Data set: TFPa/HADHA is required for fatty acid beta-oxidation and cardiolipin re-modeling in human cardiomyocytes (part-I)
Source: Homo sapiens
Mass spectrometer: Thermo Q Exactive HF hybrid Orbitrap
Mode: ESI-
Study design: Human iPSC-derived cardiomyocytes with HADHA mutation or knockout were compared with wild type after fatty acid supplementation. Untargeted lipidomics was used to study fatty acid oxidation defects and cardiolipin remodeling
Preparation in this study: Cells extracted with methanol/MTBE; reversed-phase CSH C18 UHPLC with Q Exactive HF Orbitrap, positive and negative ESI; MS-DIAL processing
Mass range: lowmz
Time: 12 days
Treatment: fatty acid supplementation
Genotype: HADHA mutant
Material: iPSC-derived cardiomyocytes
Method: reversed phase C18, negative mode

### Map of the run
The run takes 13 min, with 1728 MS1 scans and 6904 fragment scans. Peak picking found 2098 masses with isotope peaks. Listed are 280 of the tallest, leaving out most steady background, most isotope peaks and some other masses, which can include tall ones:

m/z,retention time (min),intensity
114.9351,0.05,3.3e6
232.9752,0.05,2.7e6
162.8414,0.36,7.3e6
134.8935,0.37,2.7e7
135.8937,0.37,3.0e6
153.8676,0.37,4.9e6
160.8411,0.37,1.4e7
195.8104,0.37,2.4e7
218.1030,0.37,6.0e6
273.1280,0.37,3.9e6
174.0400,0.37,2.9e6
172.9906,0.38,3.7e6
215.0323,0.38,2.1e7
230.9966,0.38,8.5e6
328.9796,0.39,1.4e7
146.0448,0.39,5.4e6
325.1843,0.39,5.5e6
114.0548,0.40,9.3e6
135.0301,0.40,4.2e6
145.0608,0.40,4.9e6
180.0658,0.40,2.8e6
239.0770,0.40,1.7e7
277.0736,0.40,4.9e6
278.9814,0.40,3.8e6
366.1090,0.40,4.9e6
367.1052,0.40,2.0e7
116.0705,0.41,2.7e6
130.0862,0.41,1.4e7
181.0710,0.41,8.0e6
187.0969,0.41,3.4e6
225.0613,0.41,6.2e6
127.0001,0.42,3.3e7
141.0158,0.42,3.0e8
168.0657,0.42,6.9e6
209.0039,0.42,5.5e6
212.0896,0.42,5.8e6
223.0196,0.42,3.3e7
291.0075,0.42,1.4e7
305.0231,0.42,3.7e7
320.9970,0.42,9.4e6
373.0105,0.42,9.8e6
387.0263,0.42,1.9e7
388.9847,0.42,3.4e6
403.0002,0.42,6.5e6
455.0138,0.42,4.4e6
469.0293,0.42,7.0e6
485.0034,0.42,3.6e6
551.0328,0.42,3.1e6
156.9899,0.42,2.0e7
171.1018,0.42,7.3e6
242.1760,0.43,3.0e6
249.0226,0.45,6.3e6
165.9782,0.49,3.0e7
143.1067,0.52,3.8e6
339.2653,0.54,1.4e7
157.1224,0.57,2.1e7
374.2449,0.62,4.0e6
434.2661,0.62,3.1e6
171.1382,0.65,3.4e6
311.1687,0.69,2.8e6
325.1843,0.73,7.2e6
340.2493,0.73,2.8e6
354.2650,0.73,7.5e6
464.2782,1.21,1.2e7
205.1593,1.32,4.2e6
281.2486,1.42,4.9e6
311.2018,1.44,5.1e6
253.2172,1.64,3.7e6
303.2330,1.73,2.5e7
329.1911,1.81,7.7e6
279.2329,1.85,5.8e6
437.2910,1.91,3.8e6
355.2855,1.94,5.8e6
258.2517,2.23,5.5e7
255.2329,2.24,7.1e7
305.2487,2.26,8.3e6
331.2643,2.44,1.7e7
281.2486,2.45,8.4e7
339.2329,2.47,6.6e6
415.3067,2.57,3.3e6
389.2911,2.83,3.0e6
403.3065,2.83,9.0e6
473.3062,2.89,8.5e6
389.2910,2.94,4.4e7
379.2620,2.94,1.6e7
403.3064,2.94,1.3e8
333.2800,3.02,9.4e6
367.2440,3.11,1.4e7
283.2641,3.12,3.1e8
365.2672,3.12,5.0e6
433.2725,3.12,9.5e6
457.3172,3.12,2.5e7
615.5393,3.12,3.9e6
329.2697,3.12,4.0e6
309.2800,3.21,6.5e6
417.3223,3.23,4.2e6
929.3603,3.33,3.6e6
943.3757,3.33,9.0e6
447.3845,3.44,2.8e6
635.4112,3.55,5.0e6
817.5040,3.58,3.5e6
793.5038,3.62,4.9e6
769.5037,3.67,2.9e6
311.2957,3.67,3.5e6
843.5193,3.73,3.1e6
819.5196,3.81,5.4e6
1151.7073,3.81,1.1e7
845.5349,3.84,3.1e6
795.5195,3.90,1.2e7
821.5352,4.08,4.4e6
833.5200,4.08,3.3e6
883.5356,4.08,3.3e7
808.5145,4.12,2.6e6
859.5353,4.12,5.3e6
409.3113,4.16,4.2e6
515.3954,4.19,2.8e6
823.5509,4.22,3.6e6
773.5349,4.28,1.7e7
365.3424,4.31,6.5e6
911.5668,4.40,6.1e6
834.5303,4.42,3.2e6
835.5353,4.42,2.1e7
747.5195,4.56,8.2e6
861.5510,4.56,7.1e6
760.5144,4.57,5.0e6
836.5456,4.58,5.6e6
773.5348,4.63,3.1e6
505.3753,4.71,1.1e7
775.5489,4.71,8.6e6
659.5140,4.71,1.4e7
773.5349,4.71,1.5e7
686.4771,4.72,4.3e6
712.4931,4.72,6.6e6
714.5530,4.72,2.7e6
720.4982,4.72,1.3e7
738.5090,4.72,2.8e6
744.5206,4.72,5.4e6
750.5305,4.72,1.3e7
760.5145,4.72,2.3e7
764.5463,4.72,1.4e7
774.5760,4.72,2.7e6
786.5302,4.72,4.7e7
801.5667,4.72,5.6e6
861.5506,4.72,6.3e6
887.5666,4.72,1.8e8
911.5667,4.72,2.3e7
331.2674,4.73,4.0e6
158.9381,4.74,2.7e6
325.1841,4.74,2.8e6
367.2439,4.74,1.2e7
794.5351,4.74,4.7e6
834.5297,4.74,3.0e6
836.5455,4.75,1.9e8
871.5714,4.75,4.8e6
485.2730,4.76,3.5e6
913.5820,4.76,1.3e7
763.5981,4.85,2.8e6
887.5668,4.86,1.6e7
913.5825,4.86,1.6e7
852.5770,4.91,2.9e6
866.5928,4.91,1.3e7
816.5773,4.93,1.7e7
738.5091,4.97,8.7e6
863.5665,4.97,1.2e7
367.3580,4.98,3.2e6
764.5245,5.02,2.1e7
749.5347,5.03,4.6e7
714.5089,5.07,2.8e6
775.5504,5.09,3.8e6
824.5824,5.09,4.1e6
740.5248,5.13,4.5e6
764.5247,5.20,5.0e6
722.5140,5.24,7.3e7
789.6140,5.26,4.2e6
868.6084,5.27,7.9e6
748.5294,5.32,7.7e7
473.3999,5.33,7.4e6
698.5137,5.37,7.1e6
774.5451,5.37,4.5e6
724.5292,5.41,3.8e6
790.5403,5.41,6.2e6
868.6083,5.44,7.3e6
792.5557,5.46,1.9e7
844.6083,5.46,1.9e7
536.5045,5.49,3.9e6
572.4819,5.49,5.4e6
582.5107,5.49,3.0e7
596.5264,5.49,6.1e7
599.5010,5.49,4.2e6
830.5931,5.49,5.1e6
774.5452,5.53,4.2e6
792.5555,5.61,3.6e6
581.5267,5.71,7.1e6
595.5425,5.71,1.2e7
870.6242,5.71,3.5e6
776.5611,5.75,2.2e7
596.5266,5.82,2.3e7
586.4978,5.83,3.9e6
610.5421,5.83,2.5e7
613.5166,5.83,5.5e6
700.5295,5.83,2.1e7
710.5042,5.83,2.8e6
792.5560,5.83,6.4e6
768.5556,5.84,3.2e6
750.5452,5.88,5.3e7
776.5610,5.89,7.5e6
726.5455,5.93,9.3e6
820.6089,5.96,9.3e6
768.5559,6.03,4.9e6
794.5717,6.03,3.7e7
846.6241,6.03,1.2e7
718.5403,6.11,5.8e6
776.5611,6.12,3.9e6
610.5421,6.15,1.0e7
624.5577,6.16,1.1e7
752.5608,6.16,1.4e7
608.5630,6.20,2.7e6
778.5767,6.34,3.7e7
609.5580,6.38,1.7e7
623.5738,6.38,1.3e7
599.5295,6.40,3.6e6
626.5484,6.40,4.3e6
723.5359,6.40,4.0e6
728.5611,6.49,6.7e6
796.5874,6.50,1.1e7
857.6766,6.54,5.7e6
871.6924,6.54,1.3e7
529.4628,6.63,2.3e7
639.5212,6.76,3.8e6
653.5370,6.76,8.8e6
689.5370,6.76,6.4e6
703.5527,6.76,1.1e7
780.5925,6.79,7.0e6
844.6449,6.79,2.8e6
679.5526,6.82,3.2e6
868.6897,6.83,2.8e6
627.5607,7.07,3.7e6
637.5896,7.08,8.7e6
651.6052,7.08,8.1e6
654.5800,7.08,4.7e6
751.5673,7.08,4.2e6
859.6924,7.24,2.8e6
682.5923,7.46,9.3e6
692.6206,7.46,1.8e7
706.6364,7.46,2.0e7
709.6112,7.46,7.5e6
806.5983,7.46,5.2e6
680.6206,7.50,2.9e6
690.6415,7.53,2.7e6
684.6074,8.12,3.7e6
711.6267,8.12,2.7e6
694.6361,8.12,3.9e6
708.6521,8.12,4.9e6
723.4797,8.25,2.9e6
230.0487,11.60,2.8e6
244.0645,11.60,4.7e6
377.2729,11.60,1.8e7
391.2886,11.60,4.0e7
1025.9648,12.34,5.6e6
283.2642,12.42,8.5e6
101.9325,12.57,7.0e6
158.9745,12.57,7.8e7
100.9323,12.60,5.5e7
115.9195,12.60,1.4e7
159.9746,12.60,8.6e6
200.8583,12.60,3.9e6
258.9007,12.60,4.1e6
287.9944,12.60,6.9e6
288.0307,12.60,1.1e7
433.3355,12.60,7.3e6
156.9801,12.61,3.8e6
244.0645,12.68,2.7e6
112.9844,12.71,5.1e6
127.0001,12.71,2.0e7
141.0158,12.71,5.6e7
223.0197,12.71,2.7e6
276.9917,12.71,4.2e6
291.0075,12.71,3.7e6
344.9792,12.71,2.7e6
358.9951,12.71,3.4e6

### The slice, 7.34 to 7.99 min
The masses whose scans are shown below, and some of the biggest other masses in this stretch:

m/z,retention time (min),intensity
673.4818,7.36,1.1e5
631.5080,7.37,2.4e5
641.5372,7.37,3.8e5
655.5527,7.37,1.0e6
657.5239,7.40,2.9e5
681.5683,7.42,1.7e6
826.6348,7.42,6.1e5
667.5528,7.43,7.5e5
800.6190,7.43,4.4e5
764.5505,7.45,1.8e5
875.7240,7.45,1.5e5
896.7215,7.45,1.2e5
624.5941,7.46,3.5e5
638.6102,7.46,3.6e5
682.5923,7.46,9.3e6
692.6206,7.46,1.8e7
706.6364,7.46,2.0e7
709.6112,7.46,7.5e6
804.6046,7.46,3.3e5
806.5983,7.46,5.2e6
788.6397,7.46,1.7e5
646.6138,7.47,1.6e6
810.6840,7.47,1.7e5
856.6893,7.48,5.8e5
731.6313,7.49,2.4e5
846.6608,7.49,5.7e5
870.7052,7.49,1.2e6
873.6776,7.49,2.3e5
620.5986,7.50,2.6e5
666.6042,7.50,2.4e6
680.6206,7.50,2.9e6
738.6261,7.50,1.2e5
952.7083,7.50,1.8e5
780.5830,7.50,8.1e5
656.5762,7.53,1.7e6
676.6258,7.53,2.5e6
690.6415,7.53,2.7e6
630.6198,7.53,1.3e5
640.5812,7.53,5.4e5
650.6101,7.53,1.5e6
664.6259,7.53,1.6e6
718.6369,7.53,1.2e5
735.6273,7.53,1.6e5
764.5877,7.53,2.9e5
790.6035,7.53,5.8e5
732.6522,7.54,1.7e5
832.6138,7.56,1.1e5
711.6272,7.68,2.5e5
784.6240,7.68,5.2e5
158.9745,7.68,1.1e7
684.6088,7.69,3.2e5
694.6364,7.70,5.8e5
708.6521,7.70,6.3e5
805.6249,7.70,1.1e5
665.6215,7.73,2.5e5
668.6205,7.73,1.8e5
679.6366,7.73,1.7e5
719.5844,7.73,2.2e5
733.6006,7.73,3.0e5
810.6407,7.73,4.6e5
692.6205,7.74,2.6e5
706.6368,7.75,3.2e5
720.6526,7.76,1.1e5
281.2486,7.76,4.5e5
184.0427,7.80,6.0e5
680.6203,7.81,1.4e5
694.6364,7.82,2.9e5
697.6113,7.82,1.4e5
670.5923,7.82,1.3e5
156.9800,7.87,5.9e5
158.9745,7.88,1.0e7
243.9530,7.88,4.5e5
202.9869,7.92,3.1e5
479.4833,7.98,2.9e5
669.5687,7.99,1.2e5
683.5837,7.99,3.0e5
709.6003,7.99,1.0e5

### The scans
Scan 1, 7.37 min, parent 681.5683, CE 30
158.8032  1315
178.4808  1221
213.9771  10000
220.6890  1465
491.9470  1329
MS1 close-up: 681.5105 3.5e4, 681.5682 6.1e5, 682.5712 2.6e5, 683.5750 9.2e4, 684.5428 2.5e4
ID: Tentative composition C41H77O7-. Some main peaks are unassigned, so the spectrum may be mixed.

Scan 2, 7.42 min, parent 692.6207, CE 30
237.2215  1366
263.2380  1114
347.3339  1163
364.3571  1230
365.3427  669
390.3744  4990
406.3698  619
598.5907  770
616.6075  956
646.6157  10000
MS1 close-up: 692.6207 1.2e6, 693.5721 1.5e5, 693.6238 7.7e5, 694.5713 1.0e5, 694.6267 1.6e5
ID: Ion formula C43H82NO5-; adduct and structure open. Class: Sphingolipids.
Assigned peaks:
  237.2215 = C16H29O-
  263.2380 = C18H31O-
  365.3427 = C24H45O2-
  390.3744 = C26H48NO-
  406.3698 = C26H48NO2-
  646.6157 = C42H80NO3- loss of CH2O2

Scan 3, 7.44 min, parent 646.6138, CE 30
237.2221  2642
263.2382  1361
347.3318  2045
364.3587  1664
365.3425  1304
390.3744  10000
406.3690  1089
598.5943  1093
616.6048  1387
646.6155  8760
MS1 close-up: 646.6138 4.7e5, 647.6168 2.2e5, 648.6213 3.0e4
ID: Appears at about the same time as scan 2, and together they fit one molecule, C42H81NO3, as [M+HCOO]- there and [M-H]- here. That would make the ion C42H80NO3-.
Assigned peaks:
  237.2221 = C16H29O-
  263.2382 = C18H31O-
  347.3318 = C24H43O-
  364.3587 = C24H46NO-
  365.3425 = C24H45O2-
  390.3744 = C26H48NO-
  406.3690 = C26H48NO2-
  598.5943 = C41H76NO- loss of CH4O2
  616.6048 = C41H78NO2- loss of CH2O
  646.6155 = precursor

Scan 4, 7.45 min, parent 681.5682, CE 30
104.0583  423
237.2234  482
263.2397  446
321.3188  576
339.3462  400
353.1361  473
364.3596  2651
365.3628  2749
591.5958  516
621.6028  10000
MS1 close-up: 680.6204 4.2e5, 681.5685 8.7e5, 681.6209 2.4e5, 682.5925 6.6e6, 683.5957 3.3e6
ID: Tentative composition C41H77O7-. A better scan would help confirm this. Some main peaks are unassigned, so the spectrum may be mixed.

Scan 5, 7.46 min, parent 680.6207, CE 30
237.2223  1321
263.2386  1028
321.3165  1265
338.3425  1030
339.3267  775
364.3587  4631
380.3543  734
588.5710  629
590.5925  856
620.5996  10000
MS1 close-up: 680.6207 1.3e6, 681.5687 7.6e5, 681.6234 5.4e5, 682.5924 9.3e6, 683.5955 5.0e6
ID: C42H82NO5-; most likely C40H79NO3 as [M+CH3COO]-. No structure assigned. Class: Sphingolipids.
Assigned peaks:
  237.2223 = C16H29O-
  263.2386 = C18H31O-
  321.3165 = C22H41O-
  338.3425 = C22H44NO-
  339.3267 = C22H43O2-
  364.3587 = C24H46NO-
  380.3543 = C24H46NO2-
  588.5710 = C39H74NO2- loss of C3H8O3
  620.5996 = C40H78NO3- loss of C2H4O2

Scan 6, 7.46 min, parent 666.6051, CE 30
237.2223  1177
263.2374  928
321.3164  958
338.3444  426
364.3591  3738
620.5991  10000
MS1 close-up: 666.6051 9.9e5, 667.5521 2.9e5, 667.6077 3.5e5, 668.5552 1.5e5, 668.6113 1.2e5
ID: Appears at about the same time as scan 5, and the two masses fit one molecule, C40H79NO3, as [M+CH3COO]- there and [M+HCOO]- here. The ion is then C41H80NO5-.
Assigned peaks:
  237.2223 = C16H29O-
  263.2374 = C18H31O-
  321.3164 = C22H41O-
  364.3591 = C24H46NO-
  620.5991 = C40H78NO3- loss of CH2O2

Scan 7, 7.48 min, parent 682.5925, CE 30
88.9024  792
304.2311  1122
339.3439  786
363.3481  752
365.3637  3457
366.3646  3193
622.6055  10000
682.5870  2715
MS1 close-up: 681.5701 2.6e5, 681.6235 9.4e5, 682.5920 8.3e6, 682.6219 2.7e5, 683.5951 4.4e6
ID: Elutes with scan 2, and the two masses fit one molecule, C42H81NO3, as [M+HCOO]- there and [M+Cl]- here. Likely the lipid Cer 42:2;O2 (C42H81NO3, [M+Cl]-). Another ion of the same compound would help confirm this.

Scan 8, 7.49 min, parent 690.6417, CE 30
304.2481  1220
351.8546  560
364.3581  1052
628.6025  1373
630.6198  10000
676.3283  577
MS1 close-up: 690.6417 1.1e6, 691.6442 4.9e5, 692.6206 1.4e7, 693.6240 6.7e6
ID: Tentative composition C44H84NO4-.
Assigned peaks:
  364.3581 = C24H46NO-
  628.6025 = C42H78NO2- loss of C2H6O2
  630.6198 = C42H80NO2- loss of C2H4O2

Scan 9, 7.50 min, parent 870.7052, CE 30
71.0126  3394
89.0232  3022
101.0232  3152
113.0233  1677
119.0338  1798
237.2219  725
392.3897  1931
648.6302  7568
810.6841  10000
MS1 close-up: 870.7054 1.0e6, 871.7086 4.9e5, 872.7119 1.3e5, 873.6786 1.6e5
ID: [M+CH3COO]- of HexCer 42:1;O2, C48H93NO8.
Assigned peaks:
  237.2219 = C16H29O-
  392.3897 = C26H50NO-
  648.6302 = C42H82NO3-
  810.6841 = C48H92NO8- loss of C2H4O2

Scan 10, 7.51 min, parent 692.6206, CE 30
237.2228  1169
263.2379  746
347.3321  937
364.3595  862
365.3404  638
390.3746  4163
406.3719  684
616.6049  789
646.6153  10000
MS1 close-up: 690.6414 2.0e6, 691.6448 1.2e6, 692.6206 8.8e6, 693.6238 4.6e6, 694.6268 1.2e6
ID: Comes out with scan 7, and the two masses fit one molecule, C42H81NO3, as [M+Cl]- there and [M+HCOO]- here. The ion is then C43H82NO5-.
Assigned peaks:
  237.2228 = C16H29O-
  263.2379 = C18H31O-
  347.3321 = C24H43O-
  390.3746 = C26H48NO-
  616.6049 = C41H78NO2- loss of C2H4O3
  646.6153 = C42H80NO3- loss of CH2O2

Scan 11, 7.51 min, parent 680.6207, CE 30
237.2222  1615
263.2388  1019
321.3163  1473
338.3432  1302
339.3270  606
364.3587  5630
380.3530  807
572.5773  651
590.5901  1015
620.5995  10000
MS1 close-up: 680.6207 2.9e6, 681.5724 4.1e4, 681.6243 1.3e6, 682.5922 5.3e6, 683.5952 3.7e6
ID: C42H82NO5-; most likely C40H79NO3 as [M+CH3COO]-. No structure assigned. Class: Sphingolipids.
Assigned peaks:
  237.2222 = C16H29O-
  263.2388 = C18H31O-
  321.3163 = C22H41O-
  338.3432 = C22H44NO-
  339.3270 = C22H43O2-
  364.3587 = C24H46NO-
  380.3530 = C24H46NO2-
  572.5773 = C39H74NO-
  620.5995 = C40H78NO3- loss of C2H4O2

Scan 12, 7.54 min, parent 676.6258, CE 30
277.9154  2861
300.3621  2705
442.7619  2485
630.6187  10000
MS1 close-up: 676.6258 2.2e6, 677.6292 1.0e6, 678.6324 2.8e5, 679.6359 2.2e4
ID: Appears at about the same time as scan 8, and the two masses fit one molecule, C42H81NO2, as [M+CH3COO]- there and [M+HCOO]- here. The ion is then C43H82NO4-.
Assigned peaks:
  630.6187 = C42H80NO2- loss of CH2O2

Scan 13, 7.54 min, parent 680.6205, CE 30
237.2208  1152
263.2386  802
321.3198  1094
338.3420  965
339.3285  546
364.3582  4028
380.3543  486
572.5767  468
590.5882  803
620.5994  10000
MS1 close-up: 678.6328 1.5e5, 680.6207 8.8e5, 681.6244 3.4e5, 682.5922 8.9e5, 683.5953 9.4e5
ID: C42H82NO5-; most likely C40H79NO3 as [M+CH3COO]-. No structure assigned. Class: Sphingolipids.
Assigned peaks:
  263.2386 = C18H31O-
  338.3420 = C22H44NO-
  364.3582 = C24H46NO-
  380.3543 = C24H46NO2-
  572.5767 = C39H74NO-
  590.5882 = C39H76NO2- loss of C3H6O3
  620.5994 = C40H78NO3- loss of C2H4O2

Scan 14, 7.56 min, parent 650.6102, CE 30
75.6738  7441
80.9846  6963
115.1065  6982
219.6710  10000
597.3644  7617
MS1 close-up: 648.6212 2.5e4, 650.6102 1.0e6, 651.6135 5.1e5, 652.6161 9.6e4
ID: Tentative composition C41H80NO4-. A better scan would help confirm this. Some main peaks are unassigned, so the spectrum may be mixed.

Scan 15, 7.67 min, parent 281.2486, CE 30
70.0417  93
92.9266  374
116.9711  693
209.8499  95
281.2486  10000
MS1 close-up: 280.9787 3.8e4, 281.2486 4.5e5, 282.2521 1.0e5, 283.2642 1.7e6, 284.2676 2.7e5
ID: Likely inorganic or metal-containing ion. A better scan would help confirm this.

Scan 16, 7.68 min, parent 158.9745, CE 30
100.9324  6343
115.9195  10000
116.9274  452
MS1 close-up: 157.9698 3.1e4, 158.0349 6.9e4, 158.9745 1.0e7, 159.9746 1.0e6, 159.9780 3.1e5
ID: Likely inorganic or metal-containing ion.

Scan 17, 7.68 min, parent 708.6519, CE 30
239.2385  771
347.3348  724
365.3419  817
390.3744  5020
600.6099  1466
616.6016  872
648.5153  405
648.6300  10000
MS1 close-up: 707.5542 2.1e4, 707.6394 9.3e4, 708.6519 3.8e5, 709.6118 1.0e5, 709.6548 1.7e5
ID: Tentatively the lipid Cer 42:1;O2 (C42H83NO3, [M+CH3COO]-).
Assigned peaks:
  239.2385 = C16H31O-
  365.3419 = C24H45O2-
  390.3744 = C26H48NO-
  600.6099 = C41H78NO-
  648.6300 = C42H82NO3- loss of C2H4O2

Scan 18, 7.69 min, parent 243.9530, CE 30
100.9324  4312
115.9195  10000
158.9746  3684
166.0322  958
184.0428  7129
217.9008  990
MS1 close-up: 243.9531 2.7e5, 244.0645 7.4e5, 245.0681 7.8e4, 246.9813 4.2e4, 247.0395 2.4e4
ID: Likely inorganic or metal-containing ion. The spectrum may be mixed.

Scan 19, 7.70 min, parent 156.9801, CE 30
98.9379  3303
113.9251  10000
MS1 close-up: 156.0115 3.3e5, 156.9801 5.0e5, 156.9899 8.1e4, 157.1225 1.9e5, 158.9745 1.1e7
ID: Likely inorganic or metal-containing ion.

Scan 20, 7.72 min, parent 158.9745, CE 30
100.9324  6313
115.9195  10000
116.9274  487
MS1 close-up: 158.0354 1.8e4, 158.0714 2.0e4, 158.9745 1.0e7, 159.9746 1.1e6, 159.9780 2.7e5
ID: Likely inorganic or metal-containing ion.

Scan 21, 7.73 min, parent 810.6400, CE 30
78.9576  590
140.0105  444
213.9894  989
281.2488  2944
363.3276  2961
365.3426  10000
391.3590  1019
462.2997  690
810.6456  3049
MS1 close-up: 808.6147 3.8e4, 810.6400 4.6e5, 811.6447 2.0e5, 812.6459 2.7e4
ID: C47H89NO7P-; most likely C47H90NO7P as [M-H]-. No structure assigned. Class: Glycerophospholipids.
Assigned peaks:
  281.2488 = C18H33O2-
  363.3276 = C24H43O2-
  365.3426 = C24H45O2-
  391.3590 = C26H47O2-
  462.2997 = C23H45NO6P-
  810.6456 = precursor

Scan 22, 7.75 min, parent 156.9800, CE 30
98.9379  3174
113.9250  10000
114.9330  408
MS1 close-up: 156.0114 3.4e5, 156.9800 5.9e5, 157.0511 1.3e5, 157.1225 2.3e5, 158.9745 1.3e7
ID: Likely inorganic or metal-containing ion.

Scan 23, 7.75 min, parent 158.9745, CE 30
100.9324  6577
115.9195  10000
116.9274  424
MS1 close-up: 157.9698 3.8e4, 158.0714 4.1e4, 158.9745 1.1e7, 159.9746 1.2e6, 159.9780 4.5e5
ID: Likely inorganic or metal-containing ion.

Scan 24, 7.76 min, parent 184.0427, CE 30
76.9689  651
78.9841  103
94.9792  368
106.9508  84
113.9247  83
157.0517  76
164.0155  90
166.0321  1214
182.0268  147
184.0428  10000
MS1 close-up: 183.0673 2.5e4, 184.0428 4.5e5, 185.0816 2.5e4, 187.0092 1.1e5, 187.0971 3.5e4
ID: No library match. No confident formula. Neutral losses: H2O to 166.0321.

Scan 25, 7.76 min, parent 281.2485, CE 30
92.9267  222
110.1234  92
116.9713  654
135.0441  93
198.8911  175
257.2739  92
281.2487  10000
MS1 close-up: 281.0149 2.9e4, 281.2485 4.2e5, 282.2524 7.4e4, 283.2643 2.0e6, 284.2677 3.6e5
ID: Ion formula C18H33O2-; adduct and structure open. Possibly formed in the source.

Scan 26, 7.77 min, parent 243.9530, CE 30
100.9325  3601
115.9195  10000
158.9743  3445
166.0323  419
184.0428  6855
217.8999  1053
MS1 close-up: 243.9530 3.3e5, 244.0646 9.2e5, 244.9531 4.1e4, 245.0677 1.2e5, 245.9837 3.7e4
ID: Likely inorganic or metal-containing ion. The spectrum may be mixed.

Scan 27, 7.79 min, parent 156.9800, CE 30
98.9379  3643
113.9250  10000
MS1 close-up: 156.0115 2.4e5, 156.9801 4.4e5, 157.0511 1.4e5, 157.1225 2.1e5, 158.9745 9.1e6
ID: Likely inorganic or metal-containing ion.

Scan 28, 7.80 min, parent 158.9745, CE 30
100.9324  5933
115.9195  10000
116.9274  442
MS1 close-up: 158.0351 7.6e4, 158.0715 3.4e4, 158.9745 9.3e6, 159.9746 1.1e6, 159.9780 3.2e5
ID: Likely inorganic or metal-containing ion.

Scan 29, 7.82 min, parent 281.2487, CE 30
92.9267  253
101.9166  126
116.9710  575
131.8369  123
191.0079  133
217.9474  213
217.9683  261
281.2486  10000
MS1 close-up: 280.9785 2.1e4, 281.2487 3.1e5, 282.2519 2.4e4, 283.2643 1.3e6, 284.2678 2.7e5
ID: Likely inorganic or metal-containing ion. A better scan would help confirm this.

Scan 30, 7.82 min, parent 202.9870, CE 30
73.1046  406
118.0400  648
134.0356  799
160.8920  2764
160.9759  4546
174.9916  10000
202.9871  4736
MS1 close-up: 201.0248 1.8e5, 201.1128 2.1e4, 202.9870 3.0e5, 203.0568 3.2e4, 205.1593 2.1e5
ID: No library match. Candidate ion formulas, none certain: C6H4ClN2O4-, score 0.24. Neutral losses: CO to 174.9916, C2H2O to 160.9759.

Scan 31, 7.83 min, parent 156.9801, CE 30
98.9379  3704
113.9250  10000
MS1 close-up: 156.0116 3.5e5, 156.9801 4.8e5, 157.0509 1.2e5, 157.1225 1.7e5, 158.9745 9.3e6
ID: Likely inorganic or metal-containing ion.

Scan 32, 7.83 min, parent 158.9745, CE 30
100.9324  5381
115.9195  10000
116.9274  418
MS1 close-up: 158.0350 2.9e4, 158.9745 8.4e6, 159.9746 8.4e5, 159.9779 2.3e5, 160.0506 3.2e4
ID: Likely inorganic or metal-containing ion.

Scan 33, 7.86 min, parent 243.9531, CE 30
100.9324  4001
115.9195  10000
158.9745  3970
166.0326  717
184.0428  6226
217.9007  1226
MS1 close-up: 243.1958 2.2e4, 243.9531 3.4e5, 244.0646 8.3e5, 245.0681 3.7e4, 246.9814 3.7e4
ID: Likely inorganic or metal-containing ion. The spectrum may be mixed.

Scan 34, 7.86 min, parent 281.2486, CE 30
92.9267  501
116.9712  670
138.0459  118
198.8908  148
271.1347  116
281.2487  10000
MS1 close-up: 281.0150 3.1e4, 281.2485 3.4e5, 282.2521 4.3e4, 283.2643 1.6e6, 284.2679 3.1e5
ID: Likely inorganic or metal-containing ion. A better scan would help confirm this.

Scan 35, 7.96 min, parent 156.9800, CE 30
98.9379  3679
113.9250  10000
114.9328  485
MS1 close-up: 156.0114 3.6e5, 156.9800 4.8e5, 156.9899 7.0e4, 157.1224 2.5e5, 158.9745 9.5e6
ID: Likely inorganic or metal-containing ion. The spectrum may be mixed.

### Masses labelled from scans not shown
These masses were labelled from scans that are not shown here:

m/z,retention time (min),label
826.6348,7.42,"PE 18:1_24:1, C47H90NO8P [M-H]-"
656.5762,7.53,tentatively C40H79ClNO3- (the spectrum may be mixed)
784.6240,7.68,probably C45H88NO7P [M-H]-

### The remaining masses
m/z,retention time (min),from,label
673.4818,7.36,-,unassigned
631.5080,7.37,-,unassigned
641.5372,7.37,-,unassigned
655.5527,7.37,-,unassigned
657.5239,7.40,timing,probably [M+Cl]- of the molecule that gives 681.5683 (tentatively C39H74O5)
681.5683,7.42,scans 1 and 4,"tentatively C41H77O7- (the spectrum may be mixed), which with 667.5528 and 657.5239 fits [M+CH3COO]- of C39H74O5"
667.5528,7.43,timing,probably [M+HCOO]- of the molecule that gives 681.5683 (tentatively C39H74O5)
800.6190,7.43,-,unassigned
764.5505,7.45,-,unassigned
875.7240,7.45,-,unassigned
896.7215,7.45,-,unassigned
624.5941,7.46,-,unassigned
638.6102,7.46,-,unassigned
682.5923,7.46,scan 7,"likely Cer 42:2;O2, C42H81NO3 [M+Cl]-"
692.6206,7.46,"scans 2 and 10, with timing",probably [M+HCOO]- of the molecule that gives 682.5923 (likely Cer 42:2;O2)
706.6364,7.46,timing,probably [M+CH3COO]- of the molecule that gives 682.5923 (likely Cer 42:2;O2)
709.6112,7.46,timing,probably [M+NO3]- of the molecule that gives 682.5923 (likely Cer 42:2;O2)
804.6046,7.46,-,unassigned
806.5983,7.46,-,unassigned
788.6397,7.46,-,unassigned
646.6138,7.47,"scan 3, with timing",probably [M-H]- of the molecule that gives 682.5923 (likely Cer 42:2;O2)
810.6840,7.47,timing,probably [M-H]- of the molecule that gives 870.7052 (HexCer 42:1;O2)
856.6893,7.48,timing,probably [M+HCOO]- of the molecule that gives 870.7052 (HexCer 42:1;O2)
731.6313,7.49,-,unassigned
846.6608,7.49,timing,probably [M+Cl]- of the molecule that gives 870.7052 (HexCer 42:1;O2)
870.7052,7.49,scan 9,"HexCer 42:1;O2, C48H93NO8 [M+CH3COO]-"
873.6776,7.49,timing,probably [M+NO3]- of the molecule that gives 870.7052 (HexCer 42:1;O2)
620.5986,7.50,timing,probably [M-H]- of the molecule that gives 680.6206 (C40H79NO3)
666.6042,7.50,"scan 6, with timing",probably [M+HCOO]- of the molecule that gives 680.6206 (C40H79NO3)
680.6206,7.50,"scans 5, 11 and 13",probably C40H79NO3 [M+CH3COO]-
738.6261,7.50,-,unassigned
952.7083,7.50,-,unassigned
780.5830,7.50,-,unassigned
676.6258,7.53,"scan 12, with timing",probably [M+HCOO]- of the molecule that gives 690.6415 (tentatively C42H81NO2)
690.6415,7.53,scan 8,"tentatively C44H84NO4-, which with 630.6198 and 676.6258 fits [M+CH3COO]- of C42H81NO2"
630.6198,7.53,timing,probably [M-H]- of the molecule that gives 690.6415 (tentatively C42H81NO2)
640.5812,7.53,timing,probably [M+Cl]- of the molecule that gives 650.6101 (tentatively C40H79NO2)
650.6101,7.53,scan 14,"tentatively C41H80NO4- (the spectrum may be mixed), which with 664.6259 and 640.5812 fits [M+HCOO]- of C40H79NO2"
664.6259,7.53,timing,probably [M+CH3COO]- of the molecule that gives 650.6101 (tentatively C40H79NO2)
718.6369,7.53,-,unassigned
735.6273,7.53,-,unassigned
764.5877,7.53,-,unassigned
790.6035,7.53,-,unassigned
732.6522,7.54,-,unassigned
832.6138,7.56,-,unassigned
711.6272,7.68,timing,probably [M+NO3]- of the molecule that gives 708.6521 (tentatively Cer 42:1;O2)
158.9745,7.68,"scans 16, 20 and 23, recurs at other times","probably an inorganic or metal-containing ion (perhaps background, or a peak's tail)"
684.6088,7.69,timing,probably [M+Cl]- of the molecule that gives 708.6521 (tentatively Cer 42:1;O2)
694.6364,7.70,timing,probably [M+HCOO]- of the molecule that gives 708.6521 (tentatively Cer 42:1;O2)
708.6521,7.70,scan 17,"tentatively Cer 42:1;O2, C42H83NO3 [M+CH3COO]-"
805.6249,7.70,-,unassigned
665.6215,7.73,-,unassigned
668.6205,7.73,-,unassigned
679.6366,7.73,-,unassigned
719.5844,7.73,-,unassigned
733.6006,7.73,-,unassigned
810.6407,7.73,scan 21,probably C47H90NO7P [M-H]-
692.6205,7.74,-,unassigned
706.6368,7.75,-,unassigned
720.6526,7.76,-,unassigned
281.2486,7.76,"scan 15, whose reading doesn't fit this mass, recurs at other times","unassigned (perhaps background, or a peak's tail)"
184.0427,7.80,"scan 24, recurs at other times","unassigned (perhaps background, or a peak's tail)"
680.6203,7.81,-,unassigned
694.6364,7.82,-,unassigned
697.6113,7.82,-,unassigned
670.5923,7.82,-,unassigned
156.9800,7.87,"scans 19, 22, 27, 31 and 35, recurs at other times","probably an inorganic or metal-containing ion (perhaps background, or a peak's tail)"
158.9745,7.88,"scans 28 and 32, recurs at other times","probably an inorganic or metal-containing ion (perhaps background, or a peak's tail)"
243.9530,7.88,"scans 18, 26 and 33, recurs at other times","probably an inorganic or metal-containing ion (perhaps background, or a peak's tail)"
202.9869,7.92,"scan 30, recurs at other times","unassigned (perhaps background, or a peak's tail)"
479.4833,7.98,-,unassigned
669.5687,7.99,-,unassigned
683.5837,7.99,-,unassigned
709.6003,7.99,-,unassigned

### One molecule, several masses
- At 7.42 min, 3 masses probably come from one molecule, C39H74O5: 681.5683 [M+CH3COO]-, 667.5528 [M+HCOO]- and 657.5239 [M+Cl]-.
- At 7.46 min, 5 masses probably come from one molecule, likely Cer 42:2;O2 (C42H81NO3): 682.5923 [M+Cl]-, 646.6138 [M-H]-, 692.6206 [M+HCOO]-, 706.6364 [M+CH3COO]- and 709.6112 [M+NO3]-.
- At 7.49 min, 5 masses probably come from one molecule, HexCer 42:1;O2 (C48H93NO8): 870.7052 [M+CH3COO]-, 810.6840 [M-H]-, 856.6893 [M+HCOO]-, 846.6608 [M+Cl]- and 873.6776 [M+NO3]-.
- At 7.50 min, 3 masses probably come from one molecule, C40H79NO3: 680.6206 [M+CH3COO]-, 620.5986 [M-H]- and 666.6042 [M+HCOO]-.
- At 7.53 min, 3 masses probably come from one molecule, C42H81NO2: 690.6415 [M+CH3COO]-, 630.6198 [M-H]- and 676.6258 [M+HCOO]-.
- At 7.53 min, 3 masses probably come from one molecule, C40H79NO2: 650.6101 [M+HCOO]-, 664.6259 [M+CH3COO]- and 640.5812 [M+Cl]-.
- At 7.70 min, 4 masses probably come from one molecule, tentatively Cer 42:1;O2 (C42H83NO3): 708.6521 [M+CH3COO]-, 694.6364 [M+HCOO]-, 684.6088 [M+Cl]- and 711.6272 [M+NO3]-.